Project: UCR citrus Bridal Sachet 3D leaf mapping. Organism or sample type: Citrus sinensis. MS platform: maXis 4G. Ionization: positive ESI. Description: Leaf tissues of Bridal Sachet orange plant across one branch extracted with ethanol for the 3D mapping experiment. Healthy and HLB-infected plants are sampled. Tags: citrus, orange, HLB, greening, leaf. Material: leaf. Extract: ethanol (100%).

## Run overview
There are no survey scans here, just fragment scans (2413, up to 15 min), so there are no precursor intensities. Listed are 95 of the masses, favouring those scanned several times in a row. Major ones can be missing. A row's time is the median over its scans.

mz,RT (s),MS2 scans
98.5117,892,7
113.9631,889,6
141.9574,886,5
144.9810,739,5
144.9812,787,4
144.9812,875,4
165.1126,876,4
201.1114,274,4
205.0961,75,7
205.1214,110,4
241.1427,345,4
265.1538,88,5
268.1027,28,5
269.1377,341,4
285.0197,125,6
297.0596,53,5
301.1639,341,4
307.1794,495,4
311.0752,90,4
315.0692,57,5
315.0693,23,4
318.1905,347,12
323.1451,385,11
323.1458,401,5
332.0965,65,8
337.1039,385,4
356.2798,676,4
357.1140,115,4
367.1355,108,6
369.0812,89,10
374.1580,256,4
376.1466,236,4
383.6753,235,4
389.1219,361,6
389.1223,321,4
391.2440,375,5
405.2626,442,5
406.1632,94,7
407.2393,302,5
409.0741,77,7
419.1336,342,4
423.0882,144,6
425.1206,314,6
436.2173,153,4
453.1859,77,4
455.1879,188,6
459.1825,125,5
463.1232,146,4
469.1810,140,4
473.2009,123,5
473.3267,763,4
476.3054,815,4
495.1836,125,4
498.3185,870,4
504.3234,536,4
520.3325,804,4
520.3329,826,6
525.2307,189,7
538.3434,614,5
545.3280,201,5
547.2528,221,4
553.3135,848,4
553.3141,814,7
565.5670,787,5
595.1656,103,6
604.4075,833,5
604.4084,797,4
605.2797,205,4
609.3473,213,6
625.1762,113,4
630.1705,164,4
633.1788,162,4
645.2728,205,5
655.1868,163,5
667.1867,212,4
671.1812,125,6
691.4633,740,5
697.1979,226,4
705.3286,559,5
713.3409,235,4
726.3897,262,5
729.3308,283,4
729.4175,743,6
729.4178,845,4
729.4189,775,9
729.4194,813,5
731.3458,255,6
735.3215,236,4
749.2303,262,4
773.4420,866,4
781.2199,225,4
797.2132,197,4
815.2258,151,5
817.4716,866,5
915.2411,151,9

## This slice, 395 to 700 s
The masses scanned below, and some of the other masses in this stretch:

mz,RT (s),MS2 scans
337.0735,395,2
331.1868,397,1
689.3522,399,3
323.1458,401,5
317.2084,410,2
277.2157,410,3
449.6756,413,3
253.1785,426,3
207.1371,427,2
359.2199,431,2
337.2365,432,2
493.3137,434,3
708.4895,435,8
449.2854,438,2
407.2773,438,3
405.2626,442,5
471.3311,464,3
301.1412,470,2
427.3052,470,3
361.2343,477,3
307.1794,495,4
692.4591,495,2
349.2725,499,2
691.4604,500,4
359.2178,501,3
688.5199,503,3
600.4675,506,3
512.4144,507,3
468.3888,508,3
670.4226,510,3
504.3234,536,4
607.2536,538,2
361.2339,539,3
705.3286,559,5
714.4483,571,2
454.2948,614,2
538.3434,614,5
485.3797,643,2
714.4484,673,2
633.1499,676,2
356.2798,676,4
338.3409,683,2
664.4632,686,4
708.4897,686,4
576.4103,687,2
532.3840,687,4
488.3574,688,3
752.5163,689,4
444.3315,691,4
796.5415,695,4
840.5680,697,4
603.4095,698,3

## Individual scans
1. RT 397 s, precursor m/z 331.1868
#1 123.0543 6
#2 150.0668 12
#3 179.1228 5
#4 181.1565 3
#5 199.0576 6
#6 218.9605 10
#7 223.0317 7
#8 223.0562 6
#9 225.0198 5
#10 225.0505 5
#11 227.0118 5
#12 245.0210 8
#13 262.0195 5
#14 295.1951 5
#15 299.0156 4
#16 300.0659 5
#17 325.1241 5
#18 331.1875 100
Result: Ion formula C18H28NaO4+; adduct and structure open. Another ion of the same compound would help confirm this.

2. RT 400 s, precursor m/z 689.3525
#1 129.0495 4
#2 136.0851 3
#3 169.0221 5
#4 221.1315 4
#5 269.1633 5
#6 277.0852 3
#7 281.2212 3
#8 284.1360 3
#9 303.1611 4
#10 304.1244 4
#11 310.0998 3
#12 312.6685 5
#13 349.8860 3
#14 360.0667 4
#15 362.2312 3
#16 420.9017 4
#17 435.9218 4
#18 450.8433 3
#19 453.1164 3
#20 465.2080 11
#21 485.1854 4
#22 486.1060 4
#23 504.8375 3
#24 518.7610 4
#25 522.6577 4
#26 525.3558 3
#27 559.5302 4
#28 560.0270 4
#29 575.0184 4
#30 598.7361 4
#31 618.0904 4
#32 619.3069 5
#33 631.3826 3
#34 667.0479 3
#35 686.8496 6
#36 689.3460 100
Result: Fragments with one fitting formula: 169.0221 C6H5N2O4+.

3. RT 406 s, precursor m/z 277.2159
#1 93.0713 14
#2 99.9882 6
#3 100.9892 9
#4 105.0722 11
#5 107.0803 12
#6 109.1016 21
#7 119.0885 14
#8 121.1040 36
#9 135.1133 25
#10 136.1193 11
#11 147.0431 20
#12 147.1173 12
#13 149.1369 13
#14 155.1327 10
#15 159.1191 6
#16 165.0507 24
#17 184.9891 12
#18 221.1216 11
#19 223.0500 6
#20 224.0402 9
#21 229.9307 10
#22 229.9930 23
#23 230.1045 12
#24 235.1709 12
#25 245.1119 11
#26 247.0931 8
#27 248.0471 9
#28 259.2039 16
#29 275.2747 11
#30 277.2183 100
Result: Losses from the precursor: H2O to 259.2039. Fragments with one fitting formula: 109.1016 C8H13+.

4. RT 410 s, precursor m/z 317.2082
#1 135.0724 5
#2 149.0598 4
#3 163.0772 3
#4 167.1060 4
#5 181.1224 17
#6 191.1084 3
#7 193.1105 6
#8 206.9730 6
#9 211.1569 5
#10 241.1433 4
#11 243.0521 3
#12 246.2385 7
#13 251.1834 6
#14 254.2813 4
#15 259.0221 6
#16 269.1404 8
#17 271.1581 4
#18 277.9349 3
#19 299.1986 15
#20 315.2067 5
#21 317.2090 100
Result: Tentative composition C20H29O3+. A better scan would help confirm this.

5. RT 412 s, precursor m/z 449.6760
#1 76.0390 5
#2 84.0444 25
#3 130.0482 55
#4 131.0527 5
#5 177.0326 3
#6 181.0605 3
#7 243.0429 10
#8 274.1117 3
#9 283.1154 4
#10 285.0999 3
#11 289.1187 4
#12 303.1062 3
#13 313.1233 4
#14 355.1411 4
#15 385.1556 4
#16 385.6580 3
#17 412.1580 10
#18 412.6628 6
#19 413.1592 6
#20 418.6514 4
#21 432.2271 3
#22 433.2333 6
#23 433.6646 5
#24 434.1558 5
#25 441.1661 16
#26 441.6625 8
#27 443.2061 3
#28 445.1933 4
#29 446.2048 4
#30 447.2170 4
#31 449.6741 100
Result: Fragments with one fitting formula: 84.0444 C4H6NO+, 76.0390 C2H6NO2+.

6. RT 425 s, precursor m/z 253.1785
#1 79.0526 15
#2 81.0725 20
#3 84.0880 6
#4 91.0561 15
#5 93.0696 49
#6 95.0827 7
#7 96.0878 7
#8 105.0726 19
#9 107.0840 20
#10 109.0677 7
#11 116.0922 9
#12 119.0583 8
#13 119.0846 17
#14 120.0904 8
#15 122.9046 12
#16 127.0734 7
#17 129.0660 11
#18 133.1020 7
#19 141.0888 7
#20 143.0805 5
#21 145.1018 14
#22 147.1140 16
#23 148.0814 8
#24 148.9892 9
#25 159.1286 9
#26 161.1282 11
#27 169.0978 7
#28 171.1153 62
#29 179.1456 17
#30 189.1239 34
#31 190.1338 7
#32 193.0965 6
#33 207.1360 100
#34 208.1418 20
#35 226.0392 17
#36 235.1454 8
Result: Ion formula C15H25O3+; adduct and structure open. A better scan would help confirm this.
Peak formulas, by exact mass:
m/z 79.0526 C6H7+
m/z 93.0696 C7H9+
m/z 107.0840 C8H11+
m/z 119.0846 C9H11+
m/z 127.0734 C7H11O2+
m/z 133.1020 C10H13+
m/z 171.1153 C13H15+
m/z 207.1360 C13H19O2+ (loss of C2H6O)

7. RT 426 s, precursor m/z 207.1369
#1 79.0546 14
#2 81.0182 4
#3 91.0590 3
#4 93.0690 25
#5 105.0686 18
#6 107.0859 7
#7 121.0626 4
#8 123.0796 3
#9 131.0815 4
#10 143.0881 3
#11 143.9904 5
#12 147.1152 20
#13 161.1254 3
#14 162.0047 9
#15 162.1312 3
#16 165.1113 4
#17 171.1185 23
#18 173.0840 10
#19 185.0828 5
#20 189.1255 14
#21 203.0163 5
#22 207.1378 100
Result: Tentative composition C13H19O2+.
Peak formulas, by exact mass:
m/z 79.0546 C6H7+
m/z 93.0690 C7H9+
m/z 105.0686 C8H9+
m/z 107.0859 C8H11+
m/z 123.0796 C8H11O+ (loss of C5H8O)
m/z 147.1152 C11H15+ (loss of C2H4O2)
m/z 189.1255 C13H17O+ (loss of H2O)
m/z 207.1378 C13H19O2+ precursor
Ranked candidates for C13H18O2 [M+H]+:
CC1=CC2=CCC(C)(C)C2(O)CC(=O)C1, p=8%
3-epi-aureonitol, C=CC=CC1OCC(C=CC=CC)C1O, p=4%
CC1=CCC2(O1)C(C)=CC(=O)CC2(C)C, p=4%
not listed, p=84%

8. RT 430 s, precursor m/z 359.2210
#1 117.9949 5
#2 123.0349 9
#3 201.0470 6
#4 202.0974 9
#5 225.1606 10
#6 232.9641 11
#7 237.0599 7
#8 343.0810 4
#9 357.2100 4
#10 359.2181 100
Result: Tentative composition C20H32NaO4+. A better scan would help confirm this.

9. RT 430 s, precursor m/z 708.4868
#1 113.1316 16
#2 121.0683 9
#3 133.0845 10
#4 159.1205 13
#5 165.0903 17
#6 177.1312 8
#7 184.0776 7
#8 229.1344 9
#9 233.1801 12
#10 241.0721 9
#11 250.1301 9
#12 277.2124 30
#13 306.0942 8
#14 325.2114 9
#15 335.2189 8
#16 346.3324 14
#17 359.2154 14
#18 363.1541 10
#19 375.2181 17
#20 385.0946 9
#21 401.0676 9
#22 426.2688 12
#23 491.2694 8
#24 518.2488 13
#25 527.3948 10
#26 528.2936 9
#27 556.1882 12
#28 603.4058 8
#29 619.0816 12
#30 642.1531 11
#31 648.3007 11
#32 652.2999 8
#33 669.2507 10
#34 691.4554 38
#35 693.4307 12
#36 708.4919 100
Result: Tentative composition C36H70NO12+. This spectrum alone may not be enough to confirm it.

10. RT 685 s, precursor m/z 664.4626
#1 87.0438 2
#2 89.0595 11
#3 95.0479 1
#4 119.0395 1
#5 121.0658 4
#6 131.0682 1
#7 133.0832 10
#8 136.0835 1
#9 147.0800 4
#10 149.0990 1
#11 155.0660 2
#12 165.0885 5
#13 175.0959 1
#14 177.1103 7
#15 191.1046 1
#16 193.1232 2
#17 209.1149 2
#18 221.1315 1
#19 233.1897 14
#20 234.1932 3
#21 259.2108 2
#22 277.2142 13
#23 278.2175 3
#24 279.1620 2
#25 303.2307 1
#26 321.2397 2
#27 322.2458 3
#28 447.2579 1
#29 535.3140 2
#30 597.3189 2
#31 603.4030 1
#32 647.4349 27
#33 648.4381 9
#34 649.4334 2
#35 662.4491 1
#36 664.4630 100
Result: [M+NH4]+ of C34H62O11; best candidate, uncertain: Oxtoxynol-10, CC(C)(C)CC(C)(C)c1ccc(OCCOCCOCCOCCOCCOCCOCCOCCOCCOCCO)cc1.
Peak formulas, by exact mass:
m/z 87.0438 C4H7O2+
m/z 89.0595 C4H9O2+
m/z 121.0658 C8H9O+
m/z 147.0800 C10H11O+
m/z 177.1103 C8H17O4+
m/z 193.1232 C12H17O2+
m/z 209.1149 C12H17O3+
m/z 221.1315 C17H17+
m/z 233.1897 C16H25O+
m/z 277.2142 C18H29O2+
m/z 303.2307 C20H31O2+
m/z 321.2397 C20H33O3+
m/z 447.2579 C22H39O9+
m/z 535.3140 C26H47O11+
m/z 603.4030 C32H59O10+ (loss of C2H7NO)
m/z 647.4349 C34H63O11+ (loss of NH3)
m/z 664.4630 C34H66NO11+ precursor
Ranked candidates for C34H62O11 [M+NH4]+:
Oxtoxynol-10, CC(C)(C)CC(C)(C)c1ccc(OCCOCCOCCOCCOCCOCCOCCOCCOCCOCCO)cc1, p=59%
CCCCCCCCc1ccc(OCCOCCOCCOCCOCCOCCOCCOCCOCCOCCO)cc1, p=10%
CCCCCC(C)(C)c1ccc(OCCOCCOCCOCCOCCOCCOCCOCCOCCOCCO)cc1, p=4%
not listed, p=27%

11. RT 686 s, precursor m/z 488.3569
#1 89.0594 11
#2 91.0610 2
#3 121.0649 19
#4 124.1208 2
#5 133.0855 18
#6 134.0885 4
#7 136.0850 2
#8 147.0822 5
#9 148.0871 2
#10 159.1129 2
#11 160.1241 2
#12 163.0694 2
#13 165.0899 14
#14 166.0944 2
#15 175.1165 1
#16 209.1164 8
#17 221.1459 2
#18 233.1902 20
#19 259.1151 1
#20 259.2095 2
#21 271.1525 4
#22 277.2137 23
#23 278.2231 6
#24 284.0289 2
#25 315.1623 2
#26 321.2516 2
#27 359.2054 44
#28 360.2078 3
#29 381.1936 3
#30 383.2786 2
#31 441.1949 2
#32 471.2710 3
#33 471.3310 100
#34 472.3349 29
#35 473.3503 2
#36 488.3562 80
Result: [M+NH4]+ of C26H46O7, probably CC(C)(C)CC(C)(C)c1ccc(OCCOCCOCCOCCOCCOCCO)cc1.
Peak formulas, by exact mass:
m/z 121.0649 C8H9O+
m/z 165.0899 C10H13O2+
m/z 209.1164 C12H17O3+
m/z 233.1902 C16H25O+ (*CCOc1ccc(C(C)(C)CC(C)(C)C)cc1)
m/z 271.1525 C14H23O5+
m/z 359.2054 C18H31O7+ (*c1ccc(OCCOCCOCCOCCOCCOCCO)cc1)
m/z 471.3310 C26H47O7+ (loss of NH3)
m/z 488.3562 C26H50NO7+ precursor
Ranked candidates for C26H46O7 [M+NH4]+:
CC(C)(C)CC(C)(C)c1ccc(OCCOCCOCCOCCOCCOCCO)cc1, p=75%
not listed, p=25%

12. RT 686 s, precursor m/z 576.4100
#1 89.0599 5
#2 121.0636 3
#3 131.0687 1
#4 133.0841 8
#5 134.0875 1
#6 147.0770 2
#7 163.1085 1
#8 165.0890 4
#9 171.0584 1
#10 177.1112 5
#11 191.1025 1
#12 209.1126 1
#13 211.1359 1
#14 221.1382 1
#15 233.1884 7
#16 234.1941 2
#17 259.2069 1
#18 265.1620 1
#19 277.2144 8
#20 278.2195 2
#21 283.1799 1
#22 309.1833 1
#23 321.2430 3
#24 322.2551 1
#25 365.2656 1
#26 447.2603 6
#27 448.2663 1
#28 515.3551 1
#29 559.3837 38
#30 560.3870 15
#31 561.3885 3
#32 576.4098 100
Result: [M+NH4]+ of C30H54O9, probably Anapoe-X-114, CC(C)(C)CC(C)(C)c1ccc(OCCOCCOCCOCCOCCOCCOCCOCCO)cc1.
Peak formulas, by exact mass:
m/z 89.0599 C4H9O2+ (*CCOCCO)
m/z 121.0636 C8H9O+
m/z 133.0841 C6H13O3+ (*CCOCCOCCO)
m/z 165.0890 C10H13O2+
m/z 177.1112 C8H17O4+ (*CCOCCOCCOCCO)
m/z 233.1884 C16H25O+ (*CCOc1ccc(C(C)(C)CC(C)(C)C)cc1)
m/z 277.2144 C18H29O2+ (*CCOCCOc1ccc(C(C)(C)CC(C)(C)C)cc1)
m/z 447.2603 C22H39O9+ (*c1ccc(OCCOCCOCCOCCOCCOCCOCCOCCO)cc1)
m/z 559.3837 C30H55O9+ (loss of NH3)
m/z 576.4098 C30H58NO9+ precursor
Ranked candidates for C30H54O9 [M+NH4]+:
Anapoe-X-114, CC(C)(C)CC(C)(C)c1ccc(OCCOCCOCCOCCOCCOCCOCCOCCO)cc1, p=75%
CCCCCCCCc1ccc(OCCOCCOCCOCCOCCOCCOCCOCCO)cc1, p=4%
not listed, p=21%

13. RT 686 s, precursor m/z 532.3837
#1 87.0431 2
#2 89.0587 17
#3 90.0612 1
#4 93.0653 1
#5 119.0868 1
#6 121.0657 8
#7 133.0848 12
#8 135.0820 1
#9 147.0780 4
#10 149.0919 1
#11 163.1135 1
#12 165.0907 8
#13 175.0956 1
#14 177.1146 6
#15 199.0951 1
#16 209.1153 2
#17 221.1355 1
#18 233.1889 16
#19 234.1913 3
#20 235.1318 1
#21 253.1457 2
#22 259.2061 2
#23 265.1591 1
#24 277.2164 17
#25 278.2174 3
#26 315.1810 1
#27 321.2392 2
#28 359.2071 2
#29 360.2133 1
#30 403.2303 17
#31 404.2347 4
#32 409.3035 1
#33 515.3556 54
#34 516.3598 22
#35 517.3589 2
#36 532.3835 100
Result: [M+NH4]+ of C28H50O8, probably CC(C)(C)CC(C)(C)c1ccc(OCCOCCOCCOCCOCCOCCOCCO)cc1.
Peak formulas, by exact mass:
m/z 121.0657 C8H9O+
m/z 165.0907 C10H13O2+
m/z 209.1153 C12H17O3+
m/z 233.1889 C16H25O+ (*CCOc1ccc(C(C)(C)CC(C)(C)C)cc1)
m/z 277.2164 C18H29O2+ (*CCOCCOc1ccc(C(C)(C)CC(C)(C)C)cc1)
m/z 403.2303 C20H35O8+ (*c1ccc(OCCOCCOCCOCCOCCOCCOCCO)cc1)
m/z 515.3556 C28H51O8+ (loss of NH3)
Ranked candidates for C28H50O8 [M+NH4]+:
CC(C)(C)CC(C)(C)c1ccc(OCCOCCOCCOCCOCCOCCOCCO)cc1, p=76%
CCCCCC(C)(C)c1ccc(OCCOCCOCCOCCOCCOCCOCCO)cc1, p=4%
not listed, p=20%

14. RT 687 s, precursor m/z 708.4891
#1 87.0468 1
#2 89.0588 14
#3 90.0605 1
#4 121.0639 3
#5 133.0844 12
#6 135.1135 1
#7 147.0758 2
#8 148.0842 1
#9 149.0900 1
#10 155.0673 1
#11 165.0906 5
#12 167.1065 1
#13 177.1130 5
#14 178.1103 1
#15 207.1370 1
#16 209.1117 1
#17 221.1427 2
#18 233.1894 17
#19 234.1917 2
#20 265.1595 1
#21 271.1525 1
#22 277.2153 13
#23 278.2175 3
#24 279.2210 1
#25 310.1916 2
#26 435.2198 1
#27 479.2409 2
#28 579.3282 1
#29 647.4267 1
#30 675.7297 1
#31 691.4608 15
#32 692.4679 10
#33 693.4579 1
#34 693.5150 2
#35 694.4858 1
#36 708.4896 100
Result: [M+NH4]+ of C36H66O12; best candidate, uncertain: Octoxynol-11, CC(C)(C)CC(C)(C)c1ccc(OCCOCCOCCOCCOCCOCCOCCOCCOCCOCCOCCO)cc1.
Peak formulas, by exact mass:
m/z 89.0588 C4H9O2+
m/z 121.0639 C8H9O+
m/z 133.0844 C6H13O3+
m/z 165.0906 C10H13O2+
m/z 167.1065 C10H15O2+
m/z 177.1130 C8H17O4+
m/z 207.1370 C13H19O2+
m/z 233.1894 C16H25O+
m/z 265.1595 C19H21O+
m/z 271.1525 C14H23O5+
m/z 277.2153 C18H29O2+
m/z 435.2198 C20H35O10+
m/z 691.4608 C36H67O12+ (loss of NH3)
Ranked candidates for C36H66O12 [M+NH4]+:
Octoxynol-11, CC(C)(C)CC(C)(C)c1ccc(OCCOCCOCCOCCOCCOCCOCCOCCOCCOCCOCCO)cc1, p=50%
CCCCCCCCc1ccc(OCCOCCOCCOCCOCCOCCOCCOCCOCCOCCOCCO)cc1, p=11%
not listed, p=39%

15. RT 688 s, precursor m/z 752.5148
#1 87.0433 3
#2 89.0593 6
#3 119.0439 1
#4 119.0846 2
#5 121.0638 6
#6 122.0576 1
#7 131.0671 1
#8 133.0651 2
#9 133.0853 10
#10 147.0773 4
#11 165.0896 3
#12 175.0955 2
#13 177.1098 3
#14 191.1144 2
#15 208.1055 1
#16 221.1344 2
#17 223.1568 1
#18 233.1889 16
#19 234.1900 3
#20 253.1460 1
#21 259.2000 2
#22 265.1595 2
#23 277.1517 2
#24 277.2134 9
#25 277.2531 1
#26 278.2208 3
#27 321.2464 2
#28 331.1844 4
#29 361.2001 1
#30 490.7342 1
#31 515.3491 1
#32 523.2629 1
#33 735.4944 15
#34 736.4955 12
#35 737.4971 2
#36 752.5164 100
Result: C38H74NO13+; most likely C38H70O13 as [M+NH4]+. No structure assigned.
Peak formulas, by exact mass:
m/z 87.0433 C4H7O2+
m/z 89.0593 C4H9O2+
m/z 119.0846 C9H11+
m/z 121.0638 C8H9O+
m/z 133.0651 C9H9O+
m/z 133.0853 C6H13O3+
m/z 165.0896 C10H13O2+
m/z 175.0955 C8H15O4+
m/z 177.1098 C8H17O4+
m/z 233.1889 C16H25O+
m/z 265.1595 C19H21O+
m/z 277.2134 C18H29O2+
m/z 277.2531 C19H33O+
m/z 361.2001 C21H29O5+
m/z 752.5164 C38H74NO13+ precursor
Ranked candidates for C38H70O13 [M+NH4]+:
CC(C)(C)CC(C)(C)c1ccc(OCCOCCOCCOCCOCCOCCOCCOCCOCCOCCOCCOCCO)cc1, p=51%
CCCCCCCCc1ccc(OCCOCCOCCOCCOCCOCCOCCOCCOCCOCCOCCOCCO)cc1, p=15%
not listed, p=34%

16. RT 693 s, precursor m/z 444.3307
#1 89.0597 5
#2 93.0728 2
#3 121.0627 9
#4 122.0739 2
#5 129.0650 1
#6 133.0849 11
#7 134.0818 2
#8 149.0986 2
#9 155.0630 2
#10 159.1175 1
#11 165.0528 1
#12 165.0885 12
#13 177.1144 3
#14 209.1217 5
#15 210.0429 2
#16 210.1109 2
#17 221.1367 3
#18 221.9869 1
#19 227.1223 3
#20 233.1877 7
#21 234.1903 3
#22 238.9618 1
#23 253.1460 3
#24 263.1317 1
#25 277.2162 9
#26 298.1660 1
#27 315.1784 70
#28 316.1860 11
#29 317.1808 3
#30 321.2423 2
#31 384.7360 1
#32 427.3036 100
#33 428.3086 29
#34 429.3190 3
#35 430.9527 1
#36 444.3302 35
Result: [M+NH4]+ of C24H42O6, probably CC(C)(C)CC(C)(C)c1ccc(OCCOCCOCCOCCOCCO)cc1.
Peak formulas, by exact mass:
m/z 233.1877 C16H25O+ (*CCOc1ccc(C(C)(C)CC(C)(C)C)cc1)
m/z 315.1784 C16H27O6+ (*c1ccc(OCCOCCOCCOCCOCCO)cc1)
m/z 427.3036 C24H43O6+ (loss of NH3)
m/z 444.3302 C24H46NO6+ precursor
Ranked candidates for C24H42O6 [M+NH4]+:
CC(C)(C)CC(C)(C)c1ccc(OCCOCCOCCOCCOCCO)cc1, p=74%
CCCCCC(C)(C)c1ccc(OCCOCCOCCOCCOCCO)cc1, p=5%
not listed, p=21%

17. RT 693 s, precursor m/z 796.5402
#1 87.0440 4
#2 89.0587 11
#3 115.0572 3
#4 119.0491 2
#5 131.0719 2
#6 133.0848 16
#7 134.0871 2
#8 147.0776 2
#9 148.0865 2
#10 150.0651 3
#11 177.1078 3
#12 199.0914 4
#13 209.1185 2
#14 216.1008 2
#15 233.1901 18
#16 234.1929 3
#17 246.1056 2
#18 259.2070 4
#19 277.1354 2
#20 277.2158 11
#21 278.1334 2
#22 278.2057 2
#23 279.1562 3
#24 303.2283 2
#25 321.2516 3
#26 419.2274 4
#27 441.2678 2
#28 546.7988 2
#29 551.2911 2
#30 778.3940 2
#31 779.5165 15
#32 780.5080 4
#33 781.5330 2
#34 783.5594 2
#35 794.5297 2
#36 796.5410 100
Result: Tentative composition C40H78NO14+.
Peak formulas, by exact mass:
m/z 87.0440 C4H7O2+
m/z 89.0587 C4H9O2+
m/z 119.0491 C8H7O+
m/z 133.0848 C6H13O3+
m/z 216.1008 C13H14NO2+
m/z 233.1901 C16H25O+
m/z 259.2070 C18H27O+
m/z 277.2158 C18H29O2+
m/z 279.1562 C16H23O4+
m/z 303.2283 C20H31O2+
m/z 419.2274 C20H35O9+
m/z 441.2678 C20H41O10+
m/z 779.5165 C40H75O14+ (loss of NH3)
m/z 780.5080 C39H74NO14+ (loss of CH4)
m/z 796.5410 C40H78NO14+ precursor
Ranked candidates for C40H74O14 [M+NH4]+:
Triton X-100.13, CC(C)(C)CC(C)(C)c1ccc(OCCOCCOCCOCCOCCOCCOCCOCCOCCOCCOCCOCCOCCO)cc1, p=14%
CCCCCCCCc1ccc(OCCOCCOCCOCCOCCOCCOCCOCCOCCOCCOCCOCCOCCO)cc1, p=7%
not listed, p=79%

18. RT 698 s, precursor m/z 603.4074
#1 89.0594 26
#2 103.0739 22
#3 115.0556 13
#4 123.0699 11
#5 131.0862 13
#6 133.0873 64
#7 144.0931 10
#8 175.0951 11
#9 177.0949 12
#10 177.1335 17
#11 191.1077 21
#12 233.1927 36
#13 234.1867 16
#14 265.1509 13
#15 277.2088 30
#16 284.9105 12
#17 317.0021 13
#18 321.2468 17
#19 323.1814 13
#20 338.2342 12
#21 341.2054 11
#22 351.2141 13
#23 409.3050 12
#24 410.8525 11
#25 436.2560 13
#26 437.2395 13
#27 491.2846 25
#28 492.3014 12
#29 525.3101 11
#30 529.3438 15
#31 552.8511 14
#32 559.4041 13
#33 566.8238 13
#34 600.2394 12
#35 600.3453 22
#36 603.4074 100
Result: Tentative composition C32H59O10+. A better scan would help confirm this. Some main peaks are unassigned, so the spectrum may be mixed.

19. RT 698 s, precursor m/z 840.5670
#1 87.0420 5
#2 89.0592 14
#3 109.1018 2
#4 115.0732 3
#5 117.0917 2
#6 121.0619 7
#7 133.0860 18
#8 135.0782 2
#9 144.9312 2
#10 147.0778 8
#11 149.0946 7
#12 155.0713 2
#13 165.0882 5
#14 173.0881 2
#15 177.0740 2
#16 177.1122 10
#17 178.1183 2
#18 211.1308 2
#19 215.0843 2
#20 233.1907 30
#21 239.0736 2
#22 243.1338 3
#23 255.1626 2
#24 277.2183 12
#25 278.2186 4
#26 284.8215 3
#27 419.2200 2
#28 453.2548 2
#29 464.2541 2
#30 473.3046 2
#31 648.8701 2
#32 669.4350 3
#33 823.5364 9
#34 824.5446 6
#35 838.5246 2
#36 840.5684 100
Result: Tentative composition C42H82NO15+.
Peak formulas, by exact mass:
m/z 89.0592 C4H9O2+
m/z 109.1018 C8H13+
m/z 117.0917 C6H13O2+
m/z 133.0860 C6H13O3+
m/z 149.0946 C10H13O+
m/z 177.0740 C7H13O5+
m/z 177.1122 C8H17O4+
m/z 211.1308 C12H19O3+
m/z 215.0843 C17H11+
m/z 233.1907 C16H25O+
m/z 239.0736 C8H15O8+
m/z 419.2200 C27H31O4+
m/z 453.2548 C35H33+
m/z 473.3046 C25H45O8+
m/z 669.4350 C33H65O13+
m/z 823.5364 C42H79O15+ (loss of NH3)
m/z 840.5684 C42H82NO15+ precursor
Ranked candidates for C42H78O15 [M+NH4]+:
Triton X-100.14, CC(C)(C)CC(C)(C)c1ccc(OCCOCCOCCOCCOCCOCCOCCOCCOCCOCCOCCOCCOCCOCCO)cc1, p=14%
CCCCCCCCc1ccc(OCCOCCOCCOCCOCCOCCOCCOCCOCCOCCOCCOCCOCCOCCO)cc1, p=11%
not listed, p=75%

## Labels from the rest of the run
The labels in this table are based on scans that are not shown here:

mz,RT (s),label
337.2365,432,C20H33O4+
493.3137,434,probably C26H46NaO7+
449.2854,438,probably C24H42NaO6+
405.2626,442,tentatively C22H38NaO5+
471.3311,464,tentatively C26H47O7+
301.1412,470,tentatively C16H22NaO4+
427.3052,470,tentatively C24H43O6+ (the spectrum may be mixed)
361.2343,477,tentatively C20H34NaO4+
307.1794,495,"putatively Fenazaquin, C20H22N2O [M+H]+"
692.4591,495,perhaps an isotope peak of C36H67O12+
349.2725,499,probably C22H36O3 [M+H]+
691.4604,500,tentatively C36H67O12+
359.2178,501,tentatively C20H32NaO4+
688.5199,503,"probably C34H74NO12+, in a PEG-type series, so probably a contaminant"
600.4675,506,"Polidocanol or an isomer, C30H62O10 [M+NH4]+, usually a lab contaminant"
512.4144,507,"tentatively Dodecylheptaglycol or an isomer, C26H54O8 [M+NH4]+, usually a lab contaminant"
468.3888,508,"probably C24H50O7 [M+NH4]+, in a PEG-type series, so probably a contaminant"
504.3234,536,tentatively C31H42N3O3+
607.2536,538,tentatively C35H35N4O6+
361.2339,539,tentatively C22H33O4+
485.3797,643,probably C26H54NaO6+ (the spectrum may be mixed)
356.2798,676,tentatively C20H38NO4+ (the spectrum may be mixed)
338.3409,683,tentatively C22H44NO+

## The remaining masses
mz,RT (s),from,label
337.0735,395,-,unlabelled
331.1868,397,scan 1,probably C18H28NaO4+
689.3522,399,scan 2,unlabelled
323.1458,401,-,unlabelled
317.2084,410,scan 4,tentatively C20H29O3+
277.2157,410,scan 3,unlabelled
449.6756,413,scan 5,unlabelled
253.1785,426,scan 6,probably C15H25O3+
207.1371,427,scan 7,tentatively C13H19O2+
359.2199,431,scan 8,tentatively C20H32NaO4+
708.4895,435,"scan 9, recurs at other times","tentatively C36H70NO12+ (perhaps background, or a peak's tail)"
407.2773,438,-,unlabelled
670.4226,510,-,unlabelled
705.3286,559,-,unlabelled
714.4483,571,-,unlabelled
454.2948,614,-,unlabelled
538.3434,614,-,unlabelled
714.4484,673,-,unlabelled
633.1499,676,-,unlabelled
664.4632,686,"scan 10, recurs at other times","tentatively Oxtoxynol-10, C34H62O11 [M+NH4]+, usually a lab contaminant (perhaps background, or a peak's tail)"
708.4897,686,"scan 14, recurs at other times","tentatively Octoxynol-11, C36H66O12 [M+NH4]+, usually a lab contaminant (perhaps background, or a peak's tail)"
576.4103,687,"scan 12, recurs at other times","likely Anapoe-X-114, C30H54O9 [M+NH4]+, usually a lab contaminant (perhaps background, or a peak's tail)"
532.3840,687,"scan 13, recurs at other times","likely CC(C)(C)CC(C)(C)c1ccc(OCCOCCOCCOCCOCCOCCOCCO)cc1, C28H50O8 [M+NH4]+, usually a lab contaminant (perhaps background, or a peak's tail)"
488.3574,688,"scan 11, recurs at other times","likely CC(C)(C)CC(C)(C)c1ccc(OCCOCCOCCOCCOCCOCCO)cc1, C26H46O7 [M+NH4]+, usually a lab contaminant (perhaps background, or a peak's tail)"
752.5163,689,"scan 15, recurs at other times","probably C38H70O13 [M+NH4]+ (perhaps background, or a peak's tail)"
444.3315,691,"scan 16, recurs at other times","likely CC(C)(C)CC(C)(C)c1ccc(OCCOCCOCCOCCOCCO)cc1, C24H42O6 [M+NH4]+, usually a lab contaminant (perhaps background, or a peak's tail)"
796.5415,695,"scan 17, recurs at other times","tentatively C40H78NO14+ (perhaps background, or a peak's tail)"
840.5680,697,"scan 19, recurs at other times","tentatively C42H82NO15+ (perhaps background, or a peak's tail)"
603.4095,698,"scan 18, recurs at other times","tentatively C32H59O10+ (the spectrum may be mixed) (perhaps background, or a peak's tail)"